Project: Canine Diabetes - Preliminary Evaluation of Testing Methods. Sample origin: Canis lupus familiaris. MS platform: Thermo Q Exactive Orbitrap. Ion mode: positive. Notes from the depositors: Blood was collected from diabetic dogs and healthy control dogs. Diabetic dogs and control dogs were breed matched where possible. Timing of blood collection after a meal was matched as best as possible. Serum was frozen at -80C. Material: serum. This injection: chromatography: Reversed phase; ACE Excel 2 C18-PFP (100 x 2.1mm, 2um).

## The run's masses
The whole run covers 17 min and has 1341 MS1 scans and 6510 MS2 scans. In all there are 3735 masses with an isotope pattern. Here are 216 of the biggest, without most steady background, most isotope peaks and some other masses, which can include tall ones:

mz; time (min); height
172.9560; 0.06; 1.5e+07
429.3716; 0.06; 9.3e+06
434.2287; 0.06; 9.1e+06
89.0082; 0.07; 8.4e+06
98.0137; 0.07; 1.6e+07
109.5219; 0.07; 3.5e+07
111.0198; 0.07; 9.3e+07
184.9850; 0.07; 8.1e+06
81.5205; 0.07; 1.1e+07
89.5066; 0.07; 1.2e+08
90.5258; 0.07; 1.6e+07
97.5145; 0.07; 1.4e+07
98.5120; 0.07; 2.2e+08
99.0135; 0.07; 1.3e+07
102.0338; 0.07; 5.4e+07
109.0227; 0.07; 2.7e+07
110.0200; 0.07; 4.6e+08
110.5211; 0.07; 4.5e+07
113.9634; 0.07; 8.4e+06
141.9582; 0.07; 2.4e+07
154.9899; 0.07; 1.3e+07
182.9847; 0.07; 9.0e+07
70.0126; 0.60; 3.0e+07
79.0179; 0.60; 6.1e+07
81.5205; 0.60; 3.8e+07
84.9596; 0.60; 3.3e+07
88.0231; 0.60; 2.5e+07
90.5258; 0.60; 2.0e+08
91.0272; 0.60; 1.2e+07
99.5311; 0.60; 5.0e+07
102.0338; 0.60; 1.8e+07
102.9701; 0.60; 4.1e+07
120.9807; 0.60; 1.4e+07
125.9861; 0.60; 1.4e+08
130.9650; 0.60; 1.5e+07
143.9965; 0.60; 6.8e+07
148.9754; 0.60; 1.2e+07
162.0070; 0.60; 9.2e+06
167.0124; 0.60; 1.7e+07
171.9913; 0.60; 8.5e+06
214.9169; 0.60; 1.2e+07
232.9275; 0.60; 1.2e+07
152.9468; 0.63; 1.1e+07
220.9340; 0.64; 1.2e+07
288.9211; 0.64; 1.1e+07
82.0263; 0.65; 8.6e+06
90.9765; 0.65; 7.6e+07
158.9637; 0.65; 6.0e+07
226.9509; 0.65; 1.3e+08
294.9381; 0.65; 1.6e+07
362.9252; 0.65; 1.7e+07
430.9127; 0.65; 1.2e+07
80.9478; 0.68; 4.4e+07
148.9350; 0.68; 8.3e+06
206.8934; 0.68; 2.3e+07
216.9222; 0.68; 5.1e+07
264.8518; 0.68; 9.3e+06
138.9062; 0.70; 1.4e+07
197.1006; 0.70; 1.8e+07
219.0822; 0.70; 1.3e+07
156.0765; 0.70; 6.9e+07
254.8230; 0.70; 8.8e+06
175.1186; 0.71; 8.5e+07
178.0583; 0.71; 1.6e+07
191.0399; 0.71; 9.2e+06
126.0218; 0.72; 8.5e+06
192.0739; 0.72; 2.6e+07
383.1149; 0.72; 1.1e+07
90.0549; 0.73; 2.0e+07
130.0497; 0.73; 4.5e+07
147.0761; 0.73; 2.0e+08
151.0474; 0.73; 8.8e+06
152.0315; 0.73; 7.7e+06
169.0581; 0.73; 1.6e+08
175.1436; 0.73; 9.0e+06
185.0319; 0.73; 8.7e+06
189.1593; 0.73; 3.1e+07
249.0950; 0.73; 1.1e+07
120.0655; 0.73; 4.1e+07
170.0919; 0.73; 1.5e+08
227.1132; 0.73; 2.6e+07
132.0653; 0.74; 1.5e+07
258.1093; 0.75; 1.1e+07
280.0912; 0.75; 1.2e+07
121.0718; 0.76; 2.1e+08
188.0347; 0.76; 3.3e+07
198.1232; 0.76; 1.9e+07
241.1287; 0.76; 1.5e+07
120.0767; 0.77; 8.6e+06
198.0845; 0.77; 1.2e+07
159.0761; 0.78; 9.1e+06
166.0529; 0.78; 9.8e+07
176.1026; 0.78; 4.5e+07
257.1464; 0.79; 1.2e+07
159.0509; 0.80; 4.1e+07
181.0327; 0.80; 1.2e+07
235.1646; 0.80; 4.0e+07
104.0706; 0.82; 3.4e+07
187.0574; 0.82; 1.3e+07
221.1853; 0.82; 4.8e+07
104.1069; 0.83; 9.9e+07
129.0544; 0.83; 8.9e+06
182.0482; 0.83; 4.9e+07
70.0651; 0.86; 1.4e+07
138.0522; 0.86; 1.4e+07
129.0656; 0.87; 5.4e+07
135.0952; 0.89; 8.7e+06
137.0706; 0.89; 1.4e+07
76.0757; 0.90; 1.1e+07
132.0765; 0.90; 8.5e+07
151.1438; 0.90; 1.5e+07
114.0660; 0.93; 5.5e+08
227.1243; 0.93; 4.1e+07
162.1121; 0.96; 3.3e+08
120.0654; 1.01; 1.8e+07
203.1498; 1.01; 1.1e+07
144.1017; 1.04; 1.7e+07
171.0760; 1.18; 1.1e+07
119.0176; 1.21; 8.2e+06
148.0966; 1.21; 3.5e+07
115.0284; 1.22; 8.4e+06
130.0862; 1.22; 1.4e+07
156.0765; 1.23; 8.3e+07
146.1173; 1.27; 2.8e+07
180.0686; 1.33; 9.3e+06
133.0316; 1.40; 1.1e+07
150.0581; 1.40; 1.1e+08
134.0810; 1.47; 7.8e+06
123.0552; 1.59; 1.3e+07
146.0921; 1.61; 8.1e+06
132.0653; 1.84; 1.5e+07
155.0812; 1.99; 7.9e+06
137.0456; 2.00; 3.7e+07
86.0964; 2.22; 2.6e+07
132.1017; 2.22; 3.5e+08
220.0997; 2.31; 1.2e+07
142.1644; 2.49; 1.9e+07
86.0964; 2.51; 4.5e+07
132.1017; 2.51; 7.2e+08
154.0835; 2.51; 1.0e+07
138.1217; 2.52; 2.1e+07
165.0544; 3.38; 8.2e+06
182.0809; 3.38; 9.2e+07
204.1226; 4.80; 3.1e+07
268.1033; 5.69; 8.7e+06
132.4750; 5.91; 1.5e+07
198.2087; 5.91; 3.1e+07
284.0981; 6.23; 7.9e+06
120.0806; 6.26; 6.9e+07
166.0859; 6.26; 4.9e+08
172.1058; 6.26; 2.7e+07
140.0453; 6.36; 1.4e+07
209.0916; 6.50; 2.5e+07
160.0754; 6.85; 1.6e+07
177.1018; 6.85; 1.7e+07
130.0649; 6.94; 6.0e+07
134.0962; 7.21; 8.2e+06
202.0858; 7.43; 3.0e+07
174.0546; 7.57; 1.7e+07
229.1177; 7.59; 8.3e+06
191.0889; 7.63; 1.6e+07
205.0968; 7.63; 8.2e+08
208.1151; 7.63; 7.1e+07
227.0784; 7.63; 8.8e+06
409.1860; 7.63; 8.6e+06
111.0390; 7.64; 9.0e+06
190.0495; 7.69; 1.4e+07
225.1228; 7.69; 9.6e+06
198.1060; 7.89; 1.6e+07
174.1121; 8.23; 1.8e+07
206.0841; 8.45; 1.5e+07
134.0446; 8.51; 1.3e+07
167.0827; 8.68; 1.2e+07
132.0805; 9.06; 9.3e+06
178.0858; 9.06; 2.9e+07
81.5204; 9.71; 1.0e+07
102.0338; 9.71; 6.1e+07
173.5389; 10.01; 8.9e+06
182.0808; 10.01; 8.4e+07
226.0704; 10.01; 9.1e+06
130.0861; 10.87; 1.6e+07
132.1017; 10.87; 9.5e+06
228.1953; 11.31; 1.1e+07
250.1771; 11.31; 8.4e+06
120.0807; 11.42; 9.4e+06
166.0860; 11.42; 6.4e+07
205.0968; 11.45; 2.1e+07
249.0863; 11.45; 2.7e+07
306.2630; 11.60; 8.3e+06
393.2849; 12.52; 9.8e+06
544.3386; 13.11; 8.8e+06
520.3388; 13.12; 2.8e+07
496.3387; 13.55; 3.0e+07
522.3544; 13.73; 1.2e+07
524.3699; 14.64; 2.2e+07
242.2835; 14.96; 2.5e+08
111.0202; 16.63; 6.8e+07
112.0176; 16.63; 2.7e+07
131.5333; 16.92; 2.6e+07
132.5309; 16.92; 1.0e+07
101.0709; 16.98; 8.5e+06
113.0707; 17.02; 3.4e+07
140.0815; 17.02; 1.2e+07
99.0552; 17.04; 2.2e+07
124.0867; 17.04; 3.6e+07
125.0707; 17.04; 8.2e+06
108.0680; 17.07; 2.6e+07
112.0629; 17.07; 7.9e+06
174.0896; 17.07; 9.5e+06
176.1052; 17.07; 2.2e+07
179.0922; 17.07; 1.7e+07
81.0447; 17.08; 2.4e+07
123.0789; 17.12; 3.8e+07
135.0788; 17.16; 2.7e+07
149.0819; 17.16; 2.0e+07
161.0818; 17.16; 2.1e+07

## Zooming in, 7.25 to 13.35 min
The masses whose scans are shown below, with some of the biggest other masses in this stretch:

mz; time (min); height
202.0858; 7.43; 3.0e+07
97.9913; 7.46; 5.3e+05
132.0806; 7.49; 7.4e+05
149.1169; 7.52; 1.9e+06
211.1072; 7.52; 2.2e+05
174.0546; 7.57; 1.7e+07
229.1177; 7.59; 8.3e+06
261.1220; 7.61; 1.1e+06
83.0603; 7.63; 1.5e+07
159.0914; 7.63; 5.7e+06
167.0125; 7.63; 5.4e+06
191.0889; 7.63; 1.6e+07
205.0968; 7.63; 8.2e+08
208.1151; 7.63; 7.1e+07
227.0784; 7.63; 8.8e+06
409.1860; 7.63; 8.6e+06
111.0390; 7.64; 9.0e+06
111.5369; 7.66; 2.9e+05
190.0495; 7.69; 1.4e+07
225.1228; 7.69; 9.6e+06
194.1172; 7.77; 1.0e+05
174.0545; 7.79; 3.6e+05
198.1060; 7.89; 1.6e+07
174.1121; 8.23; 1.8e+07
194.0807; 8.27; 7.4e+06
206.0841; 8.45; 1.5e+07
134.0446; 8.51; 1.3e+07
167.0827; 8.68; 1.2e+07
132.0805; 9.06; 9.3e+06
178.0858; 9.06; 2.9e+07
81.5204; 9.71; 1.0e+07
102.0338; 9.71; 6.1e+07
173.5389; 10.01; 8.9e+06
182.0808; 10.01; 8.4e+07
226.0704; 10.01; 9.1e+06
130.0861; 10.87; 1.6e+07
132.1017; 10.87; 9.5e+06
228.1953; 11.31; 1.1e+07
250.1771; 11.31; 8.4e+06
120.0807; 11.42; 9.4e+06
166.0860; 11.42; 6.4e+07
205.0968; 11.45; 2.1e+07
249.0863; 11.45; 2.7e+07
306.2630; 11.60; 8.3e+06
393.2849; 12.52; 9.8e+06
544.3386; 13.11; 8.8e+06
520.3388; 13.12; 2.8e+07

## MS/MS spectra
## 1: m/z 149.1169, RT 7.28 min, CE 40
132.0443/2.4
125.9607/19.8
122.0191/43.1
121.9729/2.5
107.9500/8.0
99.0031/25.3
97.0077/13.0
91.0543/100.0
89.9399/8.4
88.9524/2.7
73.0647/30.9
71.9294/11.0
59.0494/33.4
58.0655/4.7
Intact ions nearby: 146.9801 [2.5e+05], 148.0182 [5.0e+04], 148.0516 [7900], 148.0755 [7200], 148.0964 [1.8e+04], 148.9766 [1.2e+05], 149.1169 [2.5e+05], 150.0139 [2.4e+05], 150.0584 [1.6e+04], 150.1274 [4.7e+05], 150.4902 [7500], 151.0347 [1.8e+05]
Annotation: Likely formula C7H16O3 ([M+H]+, ion C7H17O3+). Some main peaks are unassigned, so the spectrum may be mixed.

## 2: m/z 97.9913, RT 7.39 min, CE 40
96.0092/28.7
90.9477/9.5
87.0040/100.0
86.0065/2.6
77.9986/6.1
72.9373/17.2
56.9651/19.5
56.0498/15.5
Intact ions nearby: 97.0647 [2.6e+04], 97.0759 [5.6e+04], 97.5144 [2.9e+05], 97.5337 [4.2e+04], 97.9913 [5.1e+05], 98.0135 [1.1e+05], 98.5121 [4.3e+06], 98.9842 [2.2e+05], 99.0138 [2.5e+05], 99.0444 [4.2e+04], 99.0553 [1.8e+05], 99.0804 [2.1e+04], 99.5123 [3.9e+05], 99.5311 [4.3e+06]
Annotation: Reads as inorganic or metal-containing ion. This scan alone may not settle the call. Estimated probability 0.78. The spectrum may be mixed.

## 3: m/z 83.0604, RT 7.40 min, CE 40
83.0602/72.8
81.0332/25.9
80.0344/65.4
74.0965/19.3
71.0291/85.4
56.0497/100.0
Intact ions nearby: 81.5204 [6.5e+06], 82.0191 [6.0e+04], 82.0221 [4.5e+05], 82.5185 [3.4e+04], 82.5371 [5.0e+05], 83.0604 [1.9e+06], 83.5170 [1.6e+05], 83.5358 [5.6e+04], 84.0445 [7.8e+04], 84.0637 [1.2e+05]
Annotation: Tentative composition C4H7N2+. This scan alone may not settle the call. Some main peaks are unassigned, so the spectrum may be mixed.

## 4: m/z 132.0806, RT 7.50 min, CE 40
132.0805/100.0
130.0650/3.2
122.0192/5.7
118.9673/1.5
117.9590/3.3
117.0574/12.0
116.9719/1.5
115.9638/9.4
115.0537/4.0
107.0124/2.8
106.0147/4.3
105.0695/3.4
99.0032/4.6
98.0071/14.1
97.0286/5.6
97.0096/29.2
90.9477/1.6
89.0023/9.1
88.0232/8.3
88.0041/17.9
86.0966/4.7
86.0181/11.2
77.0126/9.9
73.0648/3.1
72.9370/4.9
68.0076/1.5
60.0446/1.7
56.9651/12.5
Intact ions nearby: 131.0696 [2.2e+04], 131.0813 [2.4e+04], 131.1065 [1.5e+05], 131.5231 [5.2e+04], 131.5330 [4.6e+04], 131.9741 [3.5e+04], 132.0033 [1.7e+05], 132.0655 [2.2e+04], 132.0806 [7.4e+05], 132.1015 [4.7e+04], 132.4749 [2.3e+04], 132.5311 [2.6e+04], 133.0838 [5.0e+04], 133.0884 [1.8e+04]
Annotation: Composition C9H10N+; not identified further. This scan alone may not settle the call.

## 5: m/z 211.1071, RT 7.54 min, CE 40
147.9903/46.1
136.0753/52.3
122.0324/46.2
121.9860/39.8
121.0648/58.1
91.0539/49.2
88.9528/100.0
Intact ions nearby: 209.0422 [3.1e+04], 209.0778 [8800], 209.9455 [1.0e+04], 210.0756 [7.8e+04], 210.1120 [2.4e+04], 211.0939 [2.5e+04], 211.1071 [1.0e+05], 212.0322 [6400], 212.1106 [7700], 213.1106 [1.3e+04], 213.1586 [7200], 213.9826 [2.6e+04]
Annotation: Composition C10H15N2O3+; not identified further. Another ion of the same compound would help confirm this. Some main peaks are unassigned, so the spectrum may be mixed.

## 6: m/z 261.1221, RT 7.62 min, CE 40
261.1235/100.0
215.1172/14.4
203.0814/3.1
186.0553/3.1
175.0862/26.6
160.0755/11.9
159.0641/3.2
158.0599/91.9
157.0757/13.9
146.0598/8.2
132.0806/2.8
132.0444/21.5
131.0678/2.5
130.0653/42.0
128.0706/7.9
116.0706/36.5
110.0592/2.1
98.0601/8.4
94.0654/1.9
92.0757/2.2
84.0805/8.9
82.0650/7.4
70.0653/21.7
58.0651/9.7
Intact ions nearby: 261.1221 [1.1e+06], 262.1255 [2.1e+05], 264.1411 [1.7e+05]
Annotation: Likely formula C14H16N2O3 ([M+H]+, ion C14H17N2O3+). Estimated probability 0.89. Likely class: Carboxylic acids and derivatives.
Candidates for C14H16N2O3 [M+H]+, with the chance of each:
CC1(C)NC(C(=O)O)CC12C(O)=Nc1ccccc12 (in silico) (13%)
CCC1NC(C(=O)O)CC12C(=O)Nc1ccccc12 (in silico) (5%)
not listed (82%)
Assigned peaks:
261.1235: precursor
215.1172: C13H15N2O+ loss of CH2O2
175.0862: C10H11N2O+ loss of C4H6O2
160.0755: C10H10NO+
158.0599: C10H8NO+
157.0757: C10H9N2+
146.0598: C9H8NO+
132.0444: C8H6NO+
130.0653: C9H8N+
128.0706: C6H10NO2+
116.0706: C5H10NO2+
98.0601: C5H8NO+
84.0805: C5H10N+
82.0650: C5H8N+
70.0653: C4H8N+
58.0651: C3H8N+

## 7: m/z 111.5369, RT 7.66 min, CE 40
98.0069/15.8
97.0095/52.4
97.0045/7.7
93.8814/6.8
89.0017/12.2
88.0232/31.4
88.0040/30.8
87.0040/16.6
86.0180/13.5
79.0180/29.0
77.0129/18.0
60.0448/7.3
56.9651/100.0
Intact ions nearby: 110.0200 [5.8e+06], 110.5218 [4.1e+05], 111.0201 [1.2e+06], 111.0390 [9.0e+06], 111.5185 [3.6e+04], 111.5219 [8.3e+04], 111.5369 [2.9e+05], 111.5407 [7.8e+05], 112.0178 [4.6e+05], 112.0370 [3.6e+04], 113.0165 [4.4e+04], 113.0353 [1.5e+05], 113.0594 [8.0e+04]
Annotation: Unknown. The spectrum may be mixed.

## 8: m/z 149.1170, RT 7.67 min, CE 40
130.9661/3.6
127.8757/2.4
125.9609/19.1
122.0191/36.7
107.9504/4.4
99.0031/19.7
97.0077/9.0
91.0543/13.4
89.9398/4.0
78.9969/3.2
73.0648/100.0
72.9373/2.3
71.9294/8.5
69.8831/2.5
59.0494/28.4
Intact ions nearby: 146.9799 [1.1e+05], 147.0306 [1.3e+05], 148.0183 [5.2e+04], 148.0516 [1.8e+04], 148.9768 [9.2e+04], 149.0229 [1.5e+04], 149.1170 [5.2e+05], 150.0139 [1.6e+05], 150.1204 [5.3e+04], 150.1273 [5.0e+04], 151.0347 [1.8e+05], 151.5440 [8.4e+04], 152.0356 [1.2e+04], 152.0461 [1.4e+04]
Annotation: Likely formula C7H16O3 ([M+H]+, ion C7H17O3+). Estimated probability 0.92.
Assigned peaks:
73.0648: C4H9O+ loss of C3H8O2
59.0494: C3H7O+ loss of C4H10O2

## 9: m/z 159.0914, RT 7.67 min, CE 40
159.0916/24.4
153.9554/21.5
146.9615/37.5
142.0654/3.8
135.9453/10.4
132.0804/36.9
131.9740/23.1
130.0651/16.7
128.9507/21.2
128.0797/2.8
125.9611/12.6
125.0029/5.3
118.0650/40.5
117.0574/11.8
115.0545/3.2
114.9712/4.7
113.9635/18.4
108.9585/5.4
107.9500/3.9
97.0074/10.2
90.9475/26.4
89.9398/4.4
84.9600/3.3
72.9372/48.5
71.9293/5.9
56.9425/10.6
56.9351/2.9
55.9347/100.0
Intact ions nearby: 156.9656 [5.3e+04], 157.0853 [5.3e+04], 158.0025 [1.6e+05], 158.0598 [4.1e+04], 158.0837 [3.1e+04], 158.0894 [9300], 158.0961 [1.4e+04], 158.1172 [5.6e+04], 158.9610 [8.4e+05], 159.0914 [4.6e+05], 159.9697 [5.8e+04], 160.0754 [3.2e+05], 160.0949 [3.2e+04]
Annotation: Reads as inorganic or metal-containing ion. Estimated probability 0.80. The spectrum may be mixed.

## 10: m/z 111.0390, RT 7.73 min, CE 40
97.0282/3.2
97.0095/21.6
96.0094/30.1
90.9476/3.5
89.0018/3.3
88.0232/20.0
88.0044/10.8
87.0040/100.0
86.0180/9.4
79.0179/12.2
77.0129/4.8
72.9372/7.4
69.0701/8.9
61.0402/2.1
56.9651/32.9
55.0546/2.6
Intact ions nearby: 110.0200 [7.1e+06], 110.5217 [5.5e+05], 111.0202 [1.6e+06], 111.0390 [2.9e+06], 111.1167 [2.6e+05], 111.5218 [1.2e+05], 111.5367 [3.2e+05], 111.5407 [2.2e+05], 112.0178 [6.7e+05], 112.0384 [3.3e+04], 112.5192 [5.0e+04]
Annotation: No confident match or formula. The spectrum may be mixed.

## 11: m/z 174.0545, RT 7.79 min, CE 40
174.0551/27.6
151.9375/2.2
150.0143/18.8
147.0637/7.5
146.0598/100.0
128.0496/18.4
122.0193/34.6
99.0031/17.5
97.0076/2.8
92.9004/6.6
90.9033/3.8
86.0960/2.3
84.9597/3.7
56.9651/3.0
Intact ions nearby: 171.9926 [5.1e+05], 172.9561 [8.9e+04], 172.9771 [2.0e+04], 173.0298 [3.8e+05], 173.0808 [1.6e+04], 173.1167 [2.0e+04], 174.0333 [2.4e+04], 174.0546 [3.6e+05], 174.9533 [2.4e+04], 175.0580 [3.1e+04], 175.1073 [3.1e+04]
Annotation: Likely formula C10H7NO2 ([M+H]+, ion C10H8NO2+). Estimated probability 0.95.
Candidates for C10H7NO2 [M+H]+, with the chance of each:
2-quinolinecarboxylic acid, O=C(O)c1ccc2ccccc2n1 (47%)
not listed (53%)
Assigned peaks:
174.0551: precursor
146.0598: C9H8NO+ loss of CO
128.0496: C9H6N+ loss of CH2O2

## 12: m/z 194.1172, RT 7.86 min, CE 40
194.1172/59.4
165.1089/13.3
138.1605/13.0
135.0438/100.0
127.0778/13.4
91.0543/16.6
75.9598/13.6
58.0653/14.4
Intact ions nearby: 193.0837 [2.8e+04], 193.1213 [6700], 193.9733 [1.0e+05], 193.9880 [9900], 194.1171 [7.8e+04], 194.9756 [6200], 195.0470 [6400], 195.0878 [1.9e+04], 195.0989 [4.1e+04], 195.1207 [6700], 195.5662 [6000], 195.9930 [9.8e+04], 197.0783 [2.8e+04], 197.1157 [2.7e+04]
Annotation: Composition C11H16NO2+; not identified further. Estimated probability 0.98.
Candidates for C11H15NO2 [M+H]+, with the chance of each:
pentyl pyridine-4-carboxylate, CCCCCOC(=O)c1ccncc1 (11%)
1,3-Benzodioxolylbutanamine, CCC(N)Cc1ccc2c(c1)OCO2 (5%)
not listed (84%)
Assigned peaks:
194.1172: precursor
135.0438: C8H7O2+ loss of C3H9N
91.0543: C7H7+
58.0653: C3H8N+

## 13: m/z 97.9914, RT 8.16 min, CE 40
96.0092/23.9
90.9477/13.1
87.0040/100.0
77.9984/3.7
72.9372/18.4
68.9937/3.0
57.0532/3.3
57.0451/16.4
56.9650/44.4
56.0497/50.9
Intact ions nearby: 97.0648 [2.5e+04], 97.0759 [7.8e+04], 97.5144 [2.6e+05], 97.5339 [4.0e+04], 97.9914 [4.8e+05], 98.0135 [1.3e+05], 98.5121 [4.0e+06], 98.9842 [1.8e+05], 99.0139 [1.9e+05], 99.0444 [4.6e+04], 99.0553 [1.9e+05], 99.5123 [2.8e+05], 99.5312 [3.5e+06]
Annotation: Unassigned. The spectrum may be mixed.

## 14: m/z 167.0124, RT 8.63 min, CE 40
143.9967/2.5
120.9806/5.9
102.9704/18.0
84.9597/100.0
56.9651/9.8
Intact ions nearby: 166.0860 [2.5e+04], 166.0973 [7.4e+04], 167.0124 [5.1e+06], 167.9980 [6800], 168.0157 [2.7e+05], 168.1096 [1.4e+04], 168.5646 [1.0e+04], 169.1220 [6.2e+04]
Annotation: Reads as inorganic or metal-containing ion. Estimated probability 0.80.

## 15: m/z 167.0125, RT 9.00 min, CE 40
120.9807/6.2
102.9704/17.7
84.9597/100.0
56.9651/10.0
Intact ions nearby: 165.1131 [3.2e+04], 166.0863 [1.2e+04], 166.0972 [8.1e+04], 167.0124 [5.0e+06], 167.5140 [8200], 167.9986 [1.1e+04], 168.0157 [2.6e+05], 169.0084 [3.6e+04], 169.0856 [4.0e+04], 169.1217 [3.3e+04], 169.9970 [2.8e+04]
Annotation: Reads as inorganic or metal-containing ion. Estimated probability 0.80.

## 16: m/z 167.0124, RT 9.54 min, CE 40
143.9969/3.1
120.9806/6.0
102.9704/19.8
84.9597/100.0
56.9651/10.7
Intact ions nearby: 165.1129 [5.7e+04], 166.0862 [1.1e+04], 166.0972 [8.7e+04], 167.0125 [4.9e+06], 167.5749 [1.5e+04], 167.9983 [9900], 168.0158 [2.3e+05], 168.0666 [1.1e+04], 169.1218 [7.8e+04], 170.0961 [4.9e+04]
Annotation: Reads as inorganic or metal-containing ion. Estimated probability 0.80.

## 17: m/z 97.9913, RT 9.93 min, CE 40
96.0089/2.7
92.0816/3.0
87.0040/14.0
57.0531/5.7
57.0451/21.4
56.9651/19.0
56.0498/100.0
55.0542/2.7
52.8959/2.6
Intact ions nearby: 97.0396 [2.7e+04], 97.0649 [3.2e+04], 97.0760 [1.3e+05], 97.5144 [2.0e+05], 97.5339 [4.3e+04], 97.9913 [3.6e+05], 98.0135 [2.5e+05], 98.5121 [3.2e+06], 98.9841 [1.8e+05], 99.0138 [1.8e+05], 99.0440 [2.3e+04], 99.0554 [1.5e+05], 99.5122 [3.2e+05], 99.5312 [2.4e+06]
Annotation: Unassigned. The spectrum may be mixed.

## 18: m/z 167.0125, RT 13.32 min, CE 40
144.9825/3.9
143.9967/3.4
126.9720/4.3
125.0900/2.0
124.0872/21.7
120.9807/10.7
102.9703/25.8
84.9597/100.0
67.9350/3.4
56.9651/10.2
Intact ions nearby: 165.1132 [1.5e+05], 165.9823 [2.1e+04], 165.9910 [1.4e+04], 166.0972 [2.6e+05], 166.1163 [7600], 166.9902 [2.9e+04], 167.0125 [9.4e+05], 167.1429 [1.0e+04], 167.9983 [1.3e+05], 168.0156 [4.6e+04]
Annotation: Reads as inorganic or metal-containing ion. Estimated probability 0.80.

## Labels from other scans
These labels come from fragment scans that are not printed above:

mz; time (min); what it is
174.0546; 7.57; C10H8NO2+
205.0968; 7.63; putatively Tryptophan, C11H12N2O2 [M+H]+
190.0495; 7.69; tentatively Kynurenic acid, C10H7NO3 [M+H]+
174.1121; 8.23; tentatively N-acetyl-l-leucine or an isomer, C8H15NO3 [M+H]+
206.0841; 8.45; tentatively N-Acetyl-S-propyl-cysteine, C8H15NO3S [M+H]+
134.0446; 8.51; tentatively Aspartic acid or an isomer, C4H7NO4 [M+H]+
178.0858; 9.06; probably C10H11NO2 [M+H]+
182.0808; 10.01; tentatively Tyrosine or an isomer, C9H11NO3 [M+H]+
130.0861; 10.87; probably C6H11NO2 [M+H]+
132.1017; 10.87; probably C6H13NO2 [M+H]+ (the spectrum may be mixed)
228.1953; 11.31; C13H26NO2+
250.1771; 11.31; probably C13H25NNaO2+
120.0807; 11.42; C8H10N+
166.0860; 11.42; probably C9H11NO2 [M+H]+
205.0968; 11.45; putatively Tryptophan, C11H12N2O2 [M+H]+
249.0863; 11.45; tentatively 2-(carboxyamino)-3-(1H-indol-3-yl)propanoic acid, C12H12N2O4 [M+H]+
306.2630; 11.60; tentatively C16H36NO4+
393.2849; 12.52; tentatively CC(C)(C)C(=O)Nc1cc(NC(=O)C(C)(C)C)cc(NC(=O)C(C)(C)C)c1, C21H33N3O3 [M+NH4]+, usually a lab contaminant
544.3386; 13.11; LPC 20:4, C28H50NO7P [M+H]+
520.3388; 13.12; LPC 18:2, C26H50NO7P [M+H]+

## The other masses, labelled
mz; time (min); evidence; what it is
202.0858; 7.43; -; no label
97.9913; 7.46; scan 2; probably an inorganic or metal-containing ion
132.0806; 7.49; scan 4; probably C9H10N+
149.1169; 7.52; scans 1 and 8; probably C7H16O3 [M+H]+ (the spectrum may be mixed)
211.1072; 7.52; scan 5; probably C10H15N2O3+ (the spectrum may be mixed)
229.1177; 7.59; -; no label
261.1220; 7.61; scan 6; probably C14H16N2O3 [M+H]+
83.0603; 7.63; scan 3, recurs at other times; tentatively C4H7N2+ (the spectrum may be mixed) (perhaps background, or a peak's tail)
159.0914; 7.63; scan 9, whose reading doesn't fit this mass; no label
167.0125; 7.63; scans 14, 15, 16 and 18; probably an inorganic or metal-containing ion
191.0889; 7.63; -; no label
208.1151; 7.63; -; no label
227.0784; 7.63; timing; probably [M+Na]+ of the molecule that gives 205.0968 (putatively Tryptophan)
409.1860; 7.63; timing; probably [2M+H]+ of the molecule that gives 205.0968 (putatively Tryptophan)
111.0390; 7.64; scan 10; no label
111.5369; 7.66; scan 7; no label
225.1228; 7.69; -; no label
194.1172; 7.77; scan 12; C11H16NO2+
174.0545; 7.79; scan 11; probably C10H7NO2 [M+H]+
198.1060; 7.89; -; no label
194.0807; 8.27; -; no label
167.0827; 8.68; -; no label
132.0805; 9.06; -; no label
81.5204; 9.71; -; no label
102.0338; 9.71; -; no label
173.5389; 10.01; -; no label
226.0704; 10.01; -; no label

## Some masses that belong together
- At 7.63 min, 3 masses probably come from one molecule, putatively Tryptophan (C11H12N2O2): 205.0968 [M+H]+, 227.0784 [M+Na]+ and 409.1860 [2M+H]+.